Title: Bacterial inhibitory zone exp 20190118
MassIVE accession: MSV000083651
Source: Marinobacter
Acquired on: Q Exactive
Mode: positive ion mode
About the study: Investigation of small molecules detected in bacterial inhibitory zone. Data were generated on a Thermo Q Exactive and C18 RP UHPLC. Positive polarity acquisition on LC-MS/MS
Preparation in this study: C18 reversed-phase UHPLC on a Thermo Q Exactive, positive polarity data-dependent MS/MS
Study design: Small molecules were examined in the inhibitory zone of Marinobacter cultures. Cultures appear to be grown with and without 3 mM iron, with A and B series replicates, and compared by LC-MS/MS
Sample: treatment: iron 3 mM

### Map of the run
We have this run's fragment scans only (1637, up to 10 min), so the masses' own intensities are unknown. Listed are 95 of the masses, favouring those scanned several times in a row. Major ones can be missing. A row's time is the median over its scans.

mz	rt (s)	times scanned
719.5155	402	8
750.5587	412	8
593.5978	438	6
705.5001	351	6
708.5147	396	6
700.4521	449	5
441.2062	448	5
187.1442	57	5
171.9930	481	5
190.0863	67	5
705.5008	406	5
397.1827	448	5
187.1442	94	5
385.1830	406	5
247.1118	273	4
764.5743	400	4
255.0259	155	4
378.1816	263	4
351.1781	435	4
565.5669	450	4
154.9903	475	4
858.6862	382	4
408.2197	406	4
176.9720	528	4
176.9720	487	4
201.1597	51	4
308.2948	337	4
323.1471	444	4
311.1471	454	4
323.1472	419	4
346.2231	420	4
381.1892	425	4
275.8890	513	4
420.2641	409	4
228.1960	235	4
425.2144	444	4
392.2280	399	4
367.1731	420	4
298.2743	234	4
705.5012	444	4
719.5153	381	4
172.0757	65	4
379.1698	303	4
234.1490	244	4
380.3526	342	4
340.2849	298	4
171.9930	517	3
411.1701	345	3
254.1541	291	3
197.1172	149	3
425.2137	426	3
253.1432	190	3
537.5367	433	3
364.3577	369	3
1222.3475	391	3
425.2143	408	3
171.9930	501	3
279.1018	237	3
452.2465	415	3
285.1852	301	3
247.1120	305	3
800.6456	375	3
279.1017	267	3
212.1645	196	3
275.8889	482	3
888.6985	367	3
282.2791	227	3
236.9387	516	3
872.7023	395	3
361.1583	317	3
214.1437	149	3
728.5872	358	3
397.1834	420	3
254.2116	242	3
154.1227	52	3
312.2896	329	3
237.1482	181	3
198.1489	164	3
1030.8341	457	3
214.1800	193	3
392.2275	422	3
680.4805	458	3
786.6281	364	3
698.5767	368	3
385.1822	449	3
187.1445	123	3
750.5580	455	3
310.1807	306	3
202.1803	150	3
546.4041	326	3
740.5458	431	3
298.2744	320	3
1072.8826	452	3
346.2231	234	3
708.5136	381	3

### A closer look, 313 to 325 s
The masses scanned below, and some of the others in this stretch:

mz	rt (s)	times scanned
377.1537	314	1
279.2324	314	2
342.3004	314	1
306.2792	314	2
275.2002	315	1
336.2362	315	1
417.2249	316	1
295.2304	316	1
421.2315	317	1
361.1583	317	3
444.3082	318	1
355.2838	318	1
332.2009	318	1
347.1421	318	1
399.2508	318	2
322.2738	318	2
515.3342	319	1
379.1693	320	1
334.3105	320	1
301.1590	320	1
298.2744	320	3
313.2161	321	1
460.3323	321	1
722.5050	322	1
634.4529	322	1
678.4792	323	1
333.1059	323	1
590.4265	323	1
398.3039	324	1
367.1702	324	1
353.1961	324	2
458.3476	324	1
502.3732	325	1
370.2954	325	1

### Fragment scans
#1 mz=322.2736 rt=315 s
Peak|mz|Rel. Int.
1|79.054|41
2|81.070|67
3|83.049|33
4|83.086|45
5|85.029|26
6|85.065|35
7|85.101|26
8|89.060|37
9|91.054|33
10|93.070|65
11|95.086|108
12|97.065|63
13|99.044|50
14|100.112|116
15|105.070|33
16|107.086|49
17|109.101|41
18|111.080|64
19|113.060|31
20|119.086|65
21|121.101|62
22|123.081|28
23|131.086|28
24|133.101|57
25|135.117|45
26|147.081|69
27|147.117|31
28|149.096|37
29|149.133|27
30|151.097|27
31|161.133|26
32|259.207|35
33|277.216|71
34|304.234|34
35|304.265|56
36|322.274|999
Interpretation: The ion is C20H36NO2+. (p = 0.98).
Peaks: 322.274 = C20H36NO2+ (precursor); 304.265 = C20H34NO+ (loss of H2O); 277.216 = C18H29O2+ (loss of C2H7N); 259.207 = C18H27O+; 161.133 = C12H17+; 149.133 = C11H17+; 149.096 = C10H13O+; 147.117 = C11H15+; 147.081 = C10H11O+; 135.117 = C10H15+; 133.101 = C10H13+; 131.086 = C10H11+; 121.101 = C9H13+; 119.086 = C9H11+; 113.060 = C6H9O2+; 111.080 = C7H11O+; 109.101 = C8H13+; 107.086 = C8H11+; 105.070 = C8H9+; 100.112 = C6H14N+; 99.044 = C5H7O2+; 97.065 = C6H9O+; 95.086 = C7H11+; 93.070 = C7H9+; 91.054 = C7H7+; 85.101 = C6H13+; 85.065 = C5H9O+; 85.029 = C4H5O2+; 83.086 = C6H11+; 83.049 = C5H7O+; 81.070 = C6H9+; 79.054 = C6H7+

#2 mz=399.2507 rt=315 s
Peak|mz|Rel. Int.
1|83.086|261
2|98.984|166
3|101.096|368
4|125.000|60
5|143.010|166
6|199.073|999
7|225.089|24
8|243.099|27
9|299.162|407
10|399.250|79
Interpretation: Putatively Tri(butoxyethyl)phosphate (C18H39O7P, [M+H]+): CCCCOCCOP(=O)(OCCOCCCC)OCCOCCCC. Compound class: Organic acids and derivatives / Organic phosphoric acids and derivatives.
Peaks: 399.250 = C18H40O7P+ (precursor); 299.162 = C12H28O6P+ (piece *OP(=O)(OCCOCCCC)OCCOCCCC); 243.099 = C8H20O6P+; 225.089 = C8H18O5P+; 199.073 = C6H16O5P+; 143.010 = C2H8O5P+; 125.000 = C2H6O4P+; 101.096 = C6H13O+ (piece *CCOCCCC); 98.984 = H4O4P+; 83.086 = C6H11+

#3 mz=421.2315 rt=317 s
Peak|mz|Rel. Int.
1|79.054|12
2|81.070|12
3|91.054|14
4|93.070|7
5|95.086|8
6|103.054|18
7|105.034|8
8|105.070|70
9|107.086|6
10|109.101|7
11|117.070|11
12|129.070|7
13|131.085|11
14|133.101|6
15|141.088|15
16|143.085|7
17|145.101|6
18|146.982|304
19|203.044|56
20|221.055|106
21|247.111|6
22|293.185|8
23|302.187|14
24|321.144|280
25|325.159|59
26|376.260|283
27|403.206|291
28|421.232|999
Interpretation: Comes out with scan 2, and the two masses fit one molecule, C18H39O7P, as [M+H]+ there and [M+Na]+ here. Tentatively Tri(butoxyethyl)phosphate, CCCCOCCOP(=O)(OCCOCCCC)OCCOCCCC or a related isomer (C18H39O7P, [M+Na]+). (p = 0.65). Likely class: Organic phosphoric acids and derivatives.
Peaks: 421.232 = C18H39NaO7P+ (precursor); 321.144 = C12H27NaO6P+; 221.055 = C6H15NaO5P+; 203.044 = C6H13NaO4P+; 146.982 = C2H5NaO4P+; 141.088 = C6H14NaO2+; 105.070 = C8H9+; 103.054 = C8H7+; 91.054 = C7H7+

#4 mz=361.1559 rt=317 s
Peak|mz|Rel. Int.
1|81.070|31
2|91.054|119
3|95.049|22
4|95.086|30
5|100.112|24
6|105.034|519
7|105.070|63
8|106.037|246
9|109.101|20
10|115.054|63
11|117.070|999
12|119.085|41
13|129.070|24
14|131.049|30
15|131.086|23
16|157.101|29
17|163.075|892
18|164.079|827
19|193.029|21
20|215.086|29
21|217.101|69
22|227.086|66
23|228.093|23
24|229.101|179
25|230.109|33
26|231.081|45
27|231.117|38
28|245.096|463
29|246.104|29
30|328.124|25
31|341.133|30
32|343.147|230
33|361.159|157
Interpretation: Precursor loses H2O to 343.147. Ranked ion formulas (unconfirmed): C19H22FN2O4+, score 0.73. If right, neutral C19H21FN2O4, [M+H]+. If C19H22FN2O4+: assigned product ions: 343.147 C19H20FN2O3+, 163.075 C10H11O2+, 119.085 C9H11+, 117.070 C9H9+, 115.054 C9H7+, 105.070 C8H9+, 105.034 C7H5O+, 91.054 C7H7+. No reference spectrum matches.

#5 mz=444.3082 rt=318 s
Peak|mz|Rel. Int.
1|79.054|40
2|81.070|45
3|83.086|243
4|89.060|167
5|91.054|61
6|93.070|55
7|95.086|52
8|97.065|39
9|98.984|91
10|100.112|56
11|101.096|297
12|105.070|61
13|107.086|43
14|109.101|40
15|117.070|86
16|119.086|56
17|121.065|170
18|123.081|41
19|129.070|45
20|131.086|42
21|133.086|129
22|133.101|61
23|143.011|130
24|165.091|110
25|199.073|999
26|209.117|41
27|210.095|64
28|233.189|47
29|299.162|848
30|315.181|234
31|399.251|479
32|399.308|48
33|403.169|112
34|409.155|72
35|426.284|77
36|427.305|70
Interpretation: Tentative composition C20H47NO7P+. (p = 0.85).
Peaks: 399.251 = C18H40O7P+ (loss of C2H7N); 299.162 = C12H28O6P+; 233.189 = C16H25O+; 209.117 = C12H17O3+; 199.073 = C6H16O5P+; 165.091 = C10H13O2+; 143.011 = C2H8O5P+; 133.101 = C10H13+; 133.086 = C6H13O3+; 131.086 = C10H11+; 129.070 = C10H9+; 121.065 = C8H9O+; 119.086 = C9H11+; 117.070 = C9H9+; 109.101 = C8H13+; 107.086 = C8H11+; 105.070 = C8H9+; 101.096 = C6H13O+; 98.984 = H4O4P+; 95.086 = C7H11+; 93.070 = C7H9+; 91.054 = C7H7+; 89.060 = C4H9O2+; 83.086 = C6H11+; 81.070 = C6H9+; 79.054 = C6H7+

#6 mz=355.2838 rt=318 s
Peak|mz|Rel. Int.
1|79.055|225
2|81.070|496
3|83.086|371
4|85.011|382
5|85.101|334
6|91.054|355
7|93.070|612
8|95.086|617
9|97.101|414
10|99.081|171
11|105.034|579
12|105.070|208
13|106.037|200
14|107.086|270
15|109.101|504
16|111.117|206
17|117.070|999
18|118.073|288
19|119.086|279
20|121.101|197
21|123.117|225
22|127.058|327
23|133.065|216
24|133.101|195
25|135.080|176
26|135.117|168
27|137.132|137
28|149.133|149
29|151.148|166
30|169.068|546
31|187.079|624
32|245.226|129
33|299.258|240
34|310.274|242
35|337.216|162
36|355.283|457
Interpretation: C21H39O4+; most likely C21H38O4 as [M+H]+. No structure assigned. (p = 0.85).
Peaks: 355.283 = C21H39O4+ (precursor); 299.258 = C18H35O3+ (loss of C3H4O); 245.226 = C18H29+; 151.148 = C11H19+; 149.133 = C11H17+; 137.132 = C10H17+; 135.117 = C10H15+; 135.080 = C9H11O+; 133.101 = C10H13+; 133.065 = C9H9O+; 123.117 = C9H15+; 121.101 = C9H13+; 119.086 = C9H11+; 117.070 = C9H9+; 111.117 = C8H15+; 109.101 = C8H13+; 107.086 = C8H11+; 105.070 = C8H9+; 105.034 = C7H5O+; 99.081 = C6H11O+; 97.101 = C7H13+; 95.086 = C7H11+; 93.070 = C7H9+; 91.054 = C7H7+; 85.101 = C6H13+; 83.086 = C6H11+; 81.070 = C6H9+; 79.055 = C6H7+

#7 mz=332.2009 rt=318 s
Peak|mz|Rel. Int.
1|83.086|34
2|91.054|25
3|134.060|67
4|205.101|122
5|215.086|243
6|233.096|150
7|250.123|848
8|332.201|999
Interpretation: The ion is C23H26NO+. (p = 0.99).
Peaks: 332.201 = C23H26NO+ (precursor); 250.123 = C17H16NO+ (loss of C6H10); 233.096 = C17H13O+ (loss of C6H13N); 215.086 = C17H11+; 205.101 = C16H13+; 134.060 = C8H8NO+

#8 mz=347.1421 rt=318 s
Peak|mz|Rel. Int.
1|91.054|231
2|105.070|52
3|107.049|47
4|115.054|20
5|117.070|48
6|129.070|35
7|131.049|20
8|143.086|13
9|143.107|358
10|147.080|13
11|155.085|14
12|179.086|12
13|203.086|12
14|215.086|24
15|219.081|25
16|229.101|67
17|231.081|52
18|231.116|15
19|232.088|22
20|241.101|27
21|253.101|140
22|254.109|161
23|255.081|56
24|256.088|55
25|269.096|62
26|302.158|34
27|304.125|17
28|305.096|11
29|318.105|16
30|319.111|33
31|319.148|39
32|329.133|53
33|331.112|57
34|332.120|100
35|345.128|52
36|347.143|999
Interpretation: Tentative composition C18H23N2O3S+. (p = 0.56).
Peaks: 347.143 = C18H23N2O3S+ (precursor); 332.120 = C17H20N2O3S+•; 331.112 = C17H19N2O3S+ (loss of CH4); 329.133 = C18H21N2O2S+ (loss of H2O); 319.148 = C17H23N2O2S+ (loss of CO); 319.111 = C16H19N2O3S+ (loss of C2H4); 269.096 = C12H17N2O3S+ (loss of C6H6); 256.088 = C11H16N2O3S+•; 255.081 = C11H15N2O3S+ (loss of C7H8); 254.109 = C12H18N2O2S+•; 253.101 = C12H17N2O2S+ (loss of C6H6O); 241.101 = C11H17N2O2S+; 231.116 = C10H19N2O2S+; 229.101 = C10H17N2O2S+; 143.107 = C8H15O2+; 131.049 = C9H7O+; 129.070 = C10H9+; 117.070 = C9H9+; 115.054 = C9H7+; 107.049 = C7H7O+; 105.070 = C8H9+; 91.054 = C7H7+

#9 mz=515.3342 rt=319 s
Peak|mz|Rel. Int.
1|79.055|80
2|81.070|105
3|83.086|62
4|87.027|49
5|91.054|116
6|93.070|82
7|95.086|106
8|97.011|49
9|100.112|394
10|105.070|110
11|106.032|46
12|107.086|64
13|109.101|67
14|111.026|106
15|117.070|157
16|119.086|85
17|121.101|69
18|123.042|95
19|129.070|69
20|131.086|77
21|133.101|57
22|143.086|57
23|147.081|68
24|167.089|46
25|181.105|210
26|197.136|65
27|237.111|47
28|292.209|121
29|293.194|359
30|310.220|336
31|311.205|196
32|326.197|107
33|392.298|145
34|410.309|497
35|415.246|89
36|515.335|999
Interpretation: Low-mass fragments fit 143.086 C11H11+, 133.101 C10H13+, 131.086 C10H11+, 129.070 C10H9+, 121.101 C9H13+, 119.086 C9H11+, 117.070 C9H9+, 109.101 C8H13+, 107.086 C8H11+, 105.070 C8H9+, 100.112 C6H14N+, 95.086 C7H11+, 93.070 C7H9+, 91.054 C7H7+, 83.086 C6H11+, 81.070 C6H9+, 79.055 C6H7+. Possible markers: 91.054 (benzyl or tropylium). Formula: undetermined. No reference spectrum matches.

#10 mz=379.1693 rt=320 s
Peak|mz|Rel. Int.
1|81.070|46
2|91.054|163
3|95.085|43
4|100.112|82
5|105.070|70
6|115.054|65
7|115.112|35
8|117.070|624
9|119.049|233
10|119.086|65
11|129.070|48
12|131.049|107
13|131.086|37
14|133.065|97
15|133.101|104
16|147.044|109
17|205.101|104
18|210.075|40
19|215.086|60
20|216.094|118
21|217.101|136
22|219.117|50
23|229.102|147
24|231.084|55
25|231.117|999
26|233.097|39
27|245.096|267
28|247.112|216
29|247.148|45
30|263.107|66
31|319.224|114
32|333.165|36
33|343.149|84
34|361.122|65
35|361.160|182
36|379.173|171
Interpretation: Precursor loses H2O to 361.160. Ranked ion formulas (unconfirmed): C27H23O2+, score 0.85. If C27H23O2+: fragments: 361.160 C27H21O+, 343.149 C27H19+, 263.107 C18H15O2+, 247.148 C19H19+, 247.112 C18H15O+, 245.096 C18H13O+, 231.117 C18H15+, 229.102 C18H13+, 219.117 C17H15+, 217.101 C17H13+, 215.086 C17H11+, 205.101 C16H13+, 147.044 C9H7O2+, 133.101 C10H13+, 133.065 C9H9O+, 131.049 C9H7O+, 129.070 C10H9+, 119.086 C9H11+, 119.049 C8H7O+, 117.070 C9H9+, 115.054 C9H7+, 105.070 C8H9+, 95.085 C7H11+, 91.054 C7H7+, 81.070 C6H9+. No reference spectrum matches.

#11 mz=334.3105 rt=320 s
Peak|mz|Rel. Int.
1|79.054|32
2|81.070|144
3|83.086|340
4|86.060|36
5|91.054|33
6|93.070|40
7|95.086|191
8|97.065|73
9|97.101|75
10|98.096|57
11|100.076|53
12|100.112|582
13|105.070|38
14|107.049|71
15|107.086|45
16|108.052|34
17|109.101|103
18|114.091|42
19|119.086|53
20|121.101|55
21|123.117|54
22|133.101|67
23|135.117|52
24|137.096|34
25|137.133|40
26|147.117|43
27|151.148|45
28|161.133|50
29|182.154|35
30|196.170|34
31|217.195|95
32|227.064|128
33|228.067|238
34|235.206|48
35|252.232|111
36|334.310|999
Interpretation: The ion is C22H40NO+. (p = 0.91).
Peaks: 334.310 = C22H40NO+ (precursor); 252.232 = C16H30NO+ (loss of C6H10); 235.206 = C16H27O+ (loss of C6H13N); 217.195 = C16H25+; 196.170 = C12H22NO+; 182.154 = C11H20NO+; 161.133 = C12H17+; 151.148 = C11H19+; 147.117 = C11H15+; 137.133 = C10H17+; 137.096 = C9H13O+; 135.117 = C10H15+; 133.101 = C10H13+; 123.117 = C9H15+; 121.101 = C9H13+; 119.086 = C9H11+; 114.091 = C6H12NO+; 109.101 = C8H13+; 107.086 = C8H11+; 107.049 = C7H7O+; 105.070 = C8H9+; 100.112 = C6H14N+; 100.076 = C5H10NO+; 98.096 = C6H12N+; 97.101 = C7H13+; 97.065 = C6H9O+; 95.086 = C7H11+; 93.070 = C7H9+; 91.054 = C7H7+; 86.060 = C4H8NO+; 83.086 = C6H11+; 81.070 = C6H9+; 79.054 = C6H7+

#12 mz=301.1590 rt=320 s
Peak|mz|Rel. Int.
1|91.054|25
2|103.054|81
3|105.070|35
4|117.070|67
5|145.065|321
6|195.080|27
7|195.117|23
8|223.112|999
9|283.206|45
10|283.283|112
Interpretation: Tentative composition C22H21O+. (p = 0.84).
Peaks: 223.112 = C16H15O+ (loss of C6H6); 145.065 = C10H9O+; 117.070 = C9H9+; 103.054 = C8H7+

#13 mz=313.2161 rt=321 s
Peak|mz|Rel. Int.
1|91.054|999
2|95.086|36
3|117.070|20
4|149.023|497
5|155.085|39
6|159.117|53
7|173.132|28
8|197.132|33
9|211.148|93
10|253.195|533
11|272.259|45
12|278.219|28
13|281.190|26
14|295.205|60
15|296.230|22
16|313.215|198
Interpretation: Tentative composition C21H29O2+. (p = 0.73).
Peaks: 313.215 = C21H29O2+ (precursor); 295.205 = C21H27O+ (loss of H2O); 253.195 = C19H25+ (loss of C2H4O2); 211.148 = C16H19+; 159.117 = C12H15+; 91.054 = C7H7+

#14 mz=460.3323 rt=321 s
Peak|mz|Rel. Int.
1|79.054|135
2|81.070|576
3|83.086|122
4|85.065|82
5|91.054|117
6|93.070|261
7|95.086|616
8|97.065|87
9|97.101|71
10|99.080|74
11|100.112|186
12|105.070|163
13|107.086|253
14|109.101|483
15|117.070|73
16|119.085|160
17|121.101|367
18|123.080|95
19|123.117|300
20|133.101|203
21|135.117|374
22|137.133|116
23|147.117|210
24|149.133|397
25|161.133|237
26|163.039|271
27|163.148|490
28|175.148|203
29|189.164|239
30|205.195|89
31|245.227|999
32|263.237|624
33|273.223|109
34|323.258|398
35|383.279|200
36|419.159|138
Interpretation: Low-mass fragments fit 163.148 C12H19+, 161.133 C12H17+, 149.133 C11H17+, 147.117 C11H15+, 137.133 C10H17+, 135.117 C10H15+, 133.101 C10H13+, 123.117 C9H15+, 121.101 C9H13+, 119.085 C9H11+, 117.070 C9H9+, 109.101 C8H13+, 107.086 C8H11+, 105.070 C8H9+, 100.112 C6H14N+, 97.101 C7H13+, 95.086 C7H11+, 93.070 C7H9+, 91.054 C7H7+, 85.065 C5H9O+, 83.086 C6H11+, 81.070 C6H9+, 79.054 C6H7+. Formula: undetermined. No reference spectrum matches.

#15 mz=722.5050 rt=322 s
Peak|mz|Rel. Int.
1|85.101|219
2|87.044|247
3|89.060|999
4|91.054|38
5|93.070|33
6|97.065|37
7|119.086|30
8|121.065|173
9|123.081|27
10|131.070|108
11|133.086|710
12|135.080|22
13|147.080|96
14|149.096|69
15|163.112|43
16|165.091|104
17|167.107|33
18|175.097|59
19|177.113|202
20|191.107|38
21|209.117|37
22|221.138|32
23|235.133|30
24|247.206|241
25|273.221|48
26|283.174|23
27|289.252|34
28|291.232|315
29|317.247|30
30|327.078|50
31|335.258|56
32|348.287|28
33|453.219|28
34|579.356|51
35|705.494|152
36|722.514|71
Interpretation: Tentatively CCCCCCCCCc1ccc(OCCOCCOCCOCCOCCOCCOCCOCCOCCOCCOCCO)cc1 or a related isomer (C37H68O12, [M+NH4]+). (p = 0.52). Likely class: Phenol ethers.
Peaks: 335.258 = C21H35O3+; 291.232 = C19H31O2+; 273.221 = C19H29O+; 247.206 = C17H27O+; 177.113 = C8H17O4+; 175.097 = C8H15O4+; 165.091 = C10H13O2+; 163.112 = C11H15O+; 149.096 = C10H13O+; 147.080 = C10H11O+; 133.086 = C6H13O3+; 131.070 = C6H11O3+; 121.065 = C8H9O+; 89.060 = C4H9O2+; 87.044 = C4H7O2+; 85.101 = C6H13+
Structure candidates for C37H68O12 [M+NH4]+, most likely first: CCCCCCCCCc1ccc(OCCOCCOCCOCCOCCOCCOCCOCCOCCOCCOCCO)cc1, p=34%; CCCCCCC(C)(C)c1ccc(OCCOCCOCCOCCOCCOCCOCCOCCOCCOCCOCCO)cc1, p=9%; CCC(C)CCC(CC)c1ccc(OCCOCCOCCOCCOCCOCCOCCOCCOCCOCCOCCO)cc1, p=4%; not listed, p=53%

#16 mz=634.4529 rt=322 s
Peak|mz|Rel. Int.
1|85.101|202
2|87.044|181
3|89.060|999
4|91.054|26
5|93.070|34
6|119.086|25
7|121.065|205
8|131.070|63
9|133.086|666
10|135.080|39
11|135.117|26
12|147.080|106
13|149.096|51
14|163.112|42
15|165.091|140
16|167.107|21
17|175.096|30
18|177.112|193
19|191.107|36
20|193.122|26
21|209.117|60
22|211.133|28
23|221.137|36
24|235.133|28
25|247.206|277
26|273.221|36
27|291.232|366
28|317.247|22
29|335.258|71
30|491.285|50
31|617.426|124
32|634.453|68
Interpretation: [M+NH4]+ of Nonoxynol-9 (C33H60O10); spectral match. CCCCCCCCCc1ccc(OCCOCCOCCOCCOCCOCCOCCOCCOCCO)cc1.
Peaks: 634.453 = C33H64NO10+ (precursor); 617.426 = C33H61O10+ (loss of NH3); 491.285 = C24H43O10+ (piece *c1ccc(OCCOCCOCCOCCOCCOCCOCCOCCOCCO)cc1); 335.258 = C21H35O3+ (piece *CCOCCOCCOc1ccc(CCCCCCCCC)cc1); 291.232 = C19H31O2+ (piece *CCOCCOc1ccc(CCCCCCCCC)cc1); 273.221 = C19H29O+; 247.206 = C17H27O+ (piece *CCOc1ccc(CCCCCCCCC)cc1); 221.137 = C10H21O5+ (piece *CCOCCOCCOCCOCCO); 211.133 = C12H19O3+; 209.117 = C12H17O3+; 193.122 = C12H17O2+; 191.107 = C12H15O2+; 177.112 = C8H17O4+ (piece *CCOCCOCCOCCO); 175.096 = C8H15O4+; 165.091 = C10H13O2+; 163.112 = C11H15O+; 149.096 = C10H13O+; 147.080 = C10H11O+; 135.080 = C9H11O+; 133.086 = C6H13O3+ (piece *CCOCCOCCO); 131.070 = C6H11O3+; 121.065 = C8H9O+; 119.086 = C9H11+; 93.070 = C7H9+; 91.054 = C7H7+ benzyl/tropylium; 89.060 = C4H9O2+ (piece *CCOCCO); 87.044 = C4H7O2+; 85.101 = C6H13+ (piece *CCCCCC)

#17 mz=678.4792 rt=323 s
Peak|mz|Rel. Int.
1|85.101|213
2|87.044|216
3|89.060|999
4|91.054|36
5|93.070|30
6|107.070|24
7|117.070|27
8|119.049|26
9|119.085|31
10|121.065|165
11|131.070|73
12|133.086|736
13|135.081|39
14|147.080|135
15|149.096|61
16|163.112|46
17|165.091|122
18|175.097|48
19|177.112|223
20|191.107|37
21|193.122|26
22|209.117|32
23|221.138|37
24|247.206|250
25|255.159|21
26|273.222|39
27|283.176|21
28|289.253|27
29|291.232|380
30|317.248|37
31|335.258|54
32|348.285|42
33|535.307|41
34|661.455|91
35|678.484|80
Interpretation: Tentatively CCCCCCCCCc1ccc(OCCOCCOCCOCCOCCOCCOCCOCCOCCOCCO)cc1 or a related isomer (C35H64O11, [M+NH4]+). (p = 0.52). Likely class: Phenol ethers.
Peaks: 678.484 = C35H68NO11+ (precursor); 661.455 = C35H65O11+ (loss of NH3); 335.258 = C21H35O3+; 291.232 = C19H31O2+; 247.206 = C17H27O+; 177.112 = C8H17O4+; 175.097 = C8H15O4+; 165.091 = C10H13O2+; 163.112 = C11H15O+; 149.096 = C10H13O+; 147.080 = C10H11O+; 133.086 = C6H13O3+; 131.070 = C6H11O3+; 121.065 = C8H9O+; 89.060 = C4H9O2+; 87.044 = C4H7O2+; 85.101 = C6H13+
Structure candidates for C35H64O11 [M+NH4]+, most likely first: CCCCCCCCCc1ccc(OCCOCCOCCOCCOCCOCCOCCOCCOCCOCCO)cc1, p=18%; CCCCCCC(C)(C)c1ccc(OCCOCCOCCOCCOCCOCCOCCOCCOCCOCCO)cc1, p=14%; CC(C)CC(C)CC(C)c1ccc(OCCOCCOCCOCCOCCOCCOCCOCCOCCOCCO)cc1, p=6%; not listed, p=62%

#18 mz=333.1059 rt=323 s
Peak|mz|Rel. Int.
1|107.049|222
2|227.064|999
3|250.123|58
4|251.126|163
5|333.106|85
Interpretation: C20H17N2OS+; most likely C20H16N2OS as [M+H]+. No structure assigned. (p = 0.96). Likely class: Benzothiazoles.
Peaks: 333.106 = C20H17N2OS+ (precursor); 227.064 = C13H11N2S+; 107.049 = C7H7O+
Structure candidates for C20H16N2OS [M+H]+, most likely first: 2-[[4-(1,3-benzothiazol-2-yl)anilino]methyl]phenol, Oc1ccccc1CNc1ccc(-c2nc3ccccc3s2)cc1, p=9%; Oc1ccccc1CNc1ccccc1-c1nc2ccccc2s1 (in silico), p=6%; not listed, p=85%

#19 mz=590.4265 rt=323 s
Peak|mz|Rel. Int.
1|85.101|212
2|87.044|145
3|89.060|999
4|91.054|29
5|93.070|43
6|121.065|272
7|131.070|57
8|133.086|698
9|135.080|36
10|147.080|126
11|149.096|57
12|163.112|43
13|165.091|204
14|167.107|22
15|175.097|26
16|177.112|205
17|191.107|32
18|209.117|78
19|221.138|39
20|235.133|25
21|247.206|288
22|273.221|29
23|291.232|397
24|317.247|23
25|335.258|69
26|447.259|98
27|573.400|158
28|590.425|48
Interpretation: Tentatively CCCCCCCCCc1ccc(OCCOCCOCCOCCOCCOCCOCCOCCO)cc1 or a related isomer (C31H56O9, [M+NH4]+). (p = 0.52).
Peaks: 590.425 = C31H60NO9+ (precursor); 573.400 = C31H57O9+ (loss of NH3); 447.259 = C22H39O9+; 291.232 = C19H31O2+; 247.206 = C17H27O+; 209.117 = C12H17O3+; 165.091 = C10H13O2+; 163.112 = C11H15O+; 149.096 = C10H13O+; 147.080 = C10H11O+; 131.070 = C6H11O3+; 121.065 = C8H9O+; 93.070 = C7H9+; 87.044 = C4H7O2+; 85.101 = C6H13+
Structure candidates for C31H56O9 [M+NH4]+, most likely first: CCCCCCCCCc1ccc(OCCOCCOCCOCCOCCOCCOCCOCCO)cc1, p=30%; CCCCCCC(C)(C)c1ccc(OCCOCCOCCOCCOCCOCCOCCOCCO)cc1, p=20%; not listed, p=50%

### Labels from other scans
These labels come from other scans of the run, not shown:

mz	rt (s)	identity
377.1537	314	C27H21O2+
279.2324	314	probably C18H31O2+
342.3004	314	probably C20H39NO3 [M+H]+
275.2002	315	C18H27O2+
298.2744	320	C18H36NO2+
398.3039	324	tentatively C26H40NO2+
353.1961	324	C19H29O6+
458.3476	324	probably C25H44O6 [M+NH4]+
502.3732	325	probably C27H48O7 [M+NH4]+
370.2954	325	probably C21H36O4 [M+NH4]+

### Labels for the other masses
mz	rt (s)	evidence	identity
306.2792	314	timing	probably [M+H-2H2O]+ of the molecule that gives 342.3004 (C20H39NO3)
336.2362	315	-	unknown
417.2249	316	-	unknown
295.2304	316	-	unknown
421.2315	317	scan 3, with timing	probably [M+Na]+ of the molecule that gives 399.2508 (putatively Tri(butoxyethyl)phosphate), usually a lab contaminant
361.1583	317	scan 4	unknown
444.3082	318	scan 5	tentatively C20H47NO7P+
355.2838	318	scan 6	probably C21H38O4 [M+H]+
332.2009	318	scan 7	C23H26NO+
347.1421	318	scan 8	tentatively C18H23N2O3S+
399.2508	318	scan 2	putatively Tri(butoxyethyl)phosphate, C18H39O7P [M+H]+, usually a lab contaminant
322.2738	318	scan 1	C20H36NO2+
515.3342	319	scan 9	unknown
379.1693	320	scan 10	unknown
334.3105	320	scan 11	C22H40NO+
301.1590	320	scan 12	tentatively C22H21O+
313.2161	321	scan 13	tentatively C21H29O2+
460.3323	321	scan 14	unknown
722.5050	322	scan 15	tentatively CCCCCCCCCc1ccc(OCCOCCOCCOCCOCCOCCOCCOCCOCCOCCOCCO)cc1 or an isomer, C37H68O12 [M+NH4]+, usually a lab contaminant
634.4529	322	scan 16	putatively Nonoxynol-9, C33H60O10 [M+NH4]+, usually a lab contaminant
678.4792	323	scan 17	tentatively CCCCCCCCCc1ccc(OCCOCCOCCOCCOCCOCCOCCOCCOCCOCCO)cc1 or an isomer, C35H64O11 [M+NH4]+, usually a lab contaminant
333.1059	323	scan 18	probably C20H16N2OS [M+H]+
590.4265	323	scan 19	tentatively CCCCCCCCCc1ccc(OCCOCCOCCOCCOCCOCCOCCOCCO)cc1 or an isomer, C31H56O9 [M+NH4]+, usually a lab contaminant
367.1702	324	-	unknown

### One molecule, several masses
- At 314 s, 2 masses probably come from one molecule, C20H39NO3: 342.3004 [M+H]+ and 306.2792 [M+H-2H2O]+.
- At 318 s, 2 masses probably come from one molecule, putatively Tri(butoxyethyl)phosphate (C18H39O7P), usually a lab contaminant: 399.2508 [M+H]+ and 421.2315 [M+Na]+.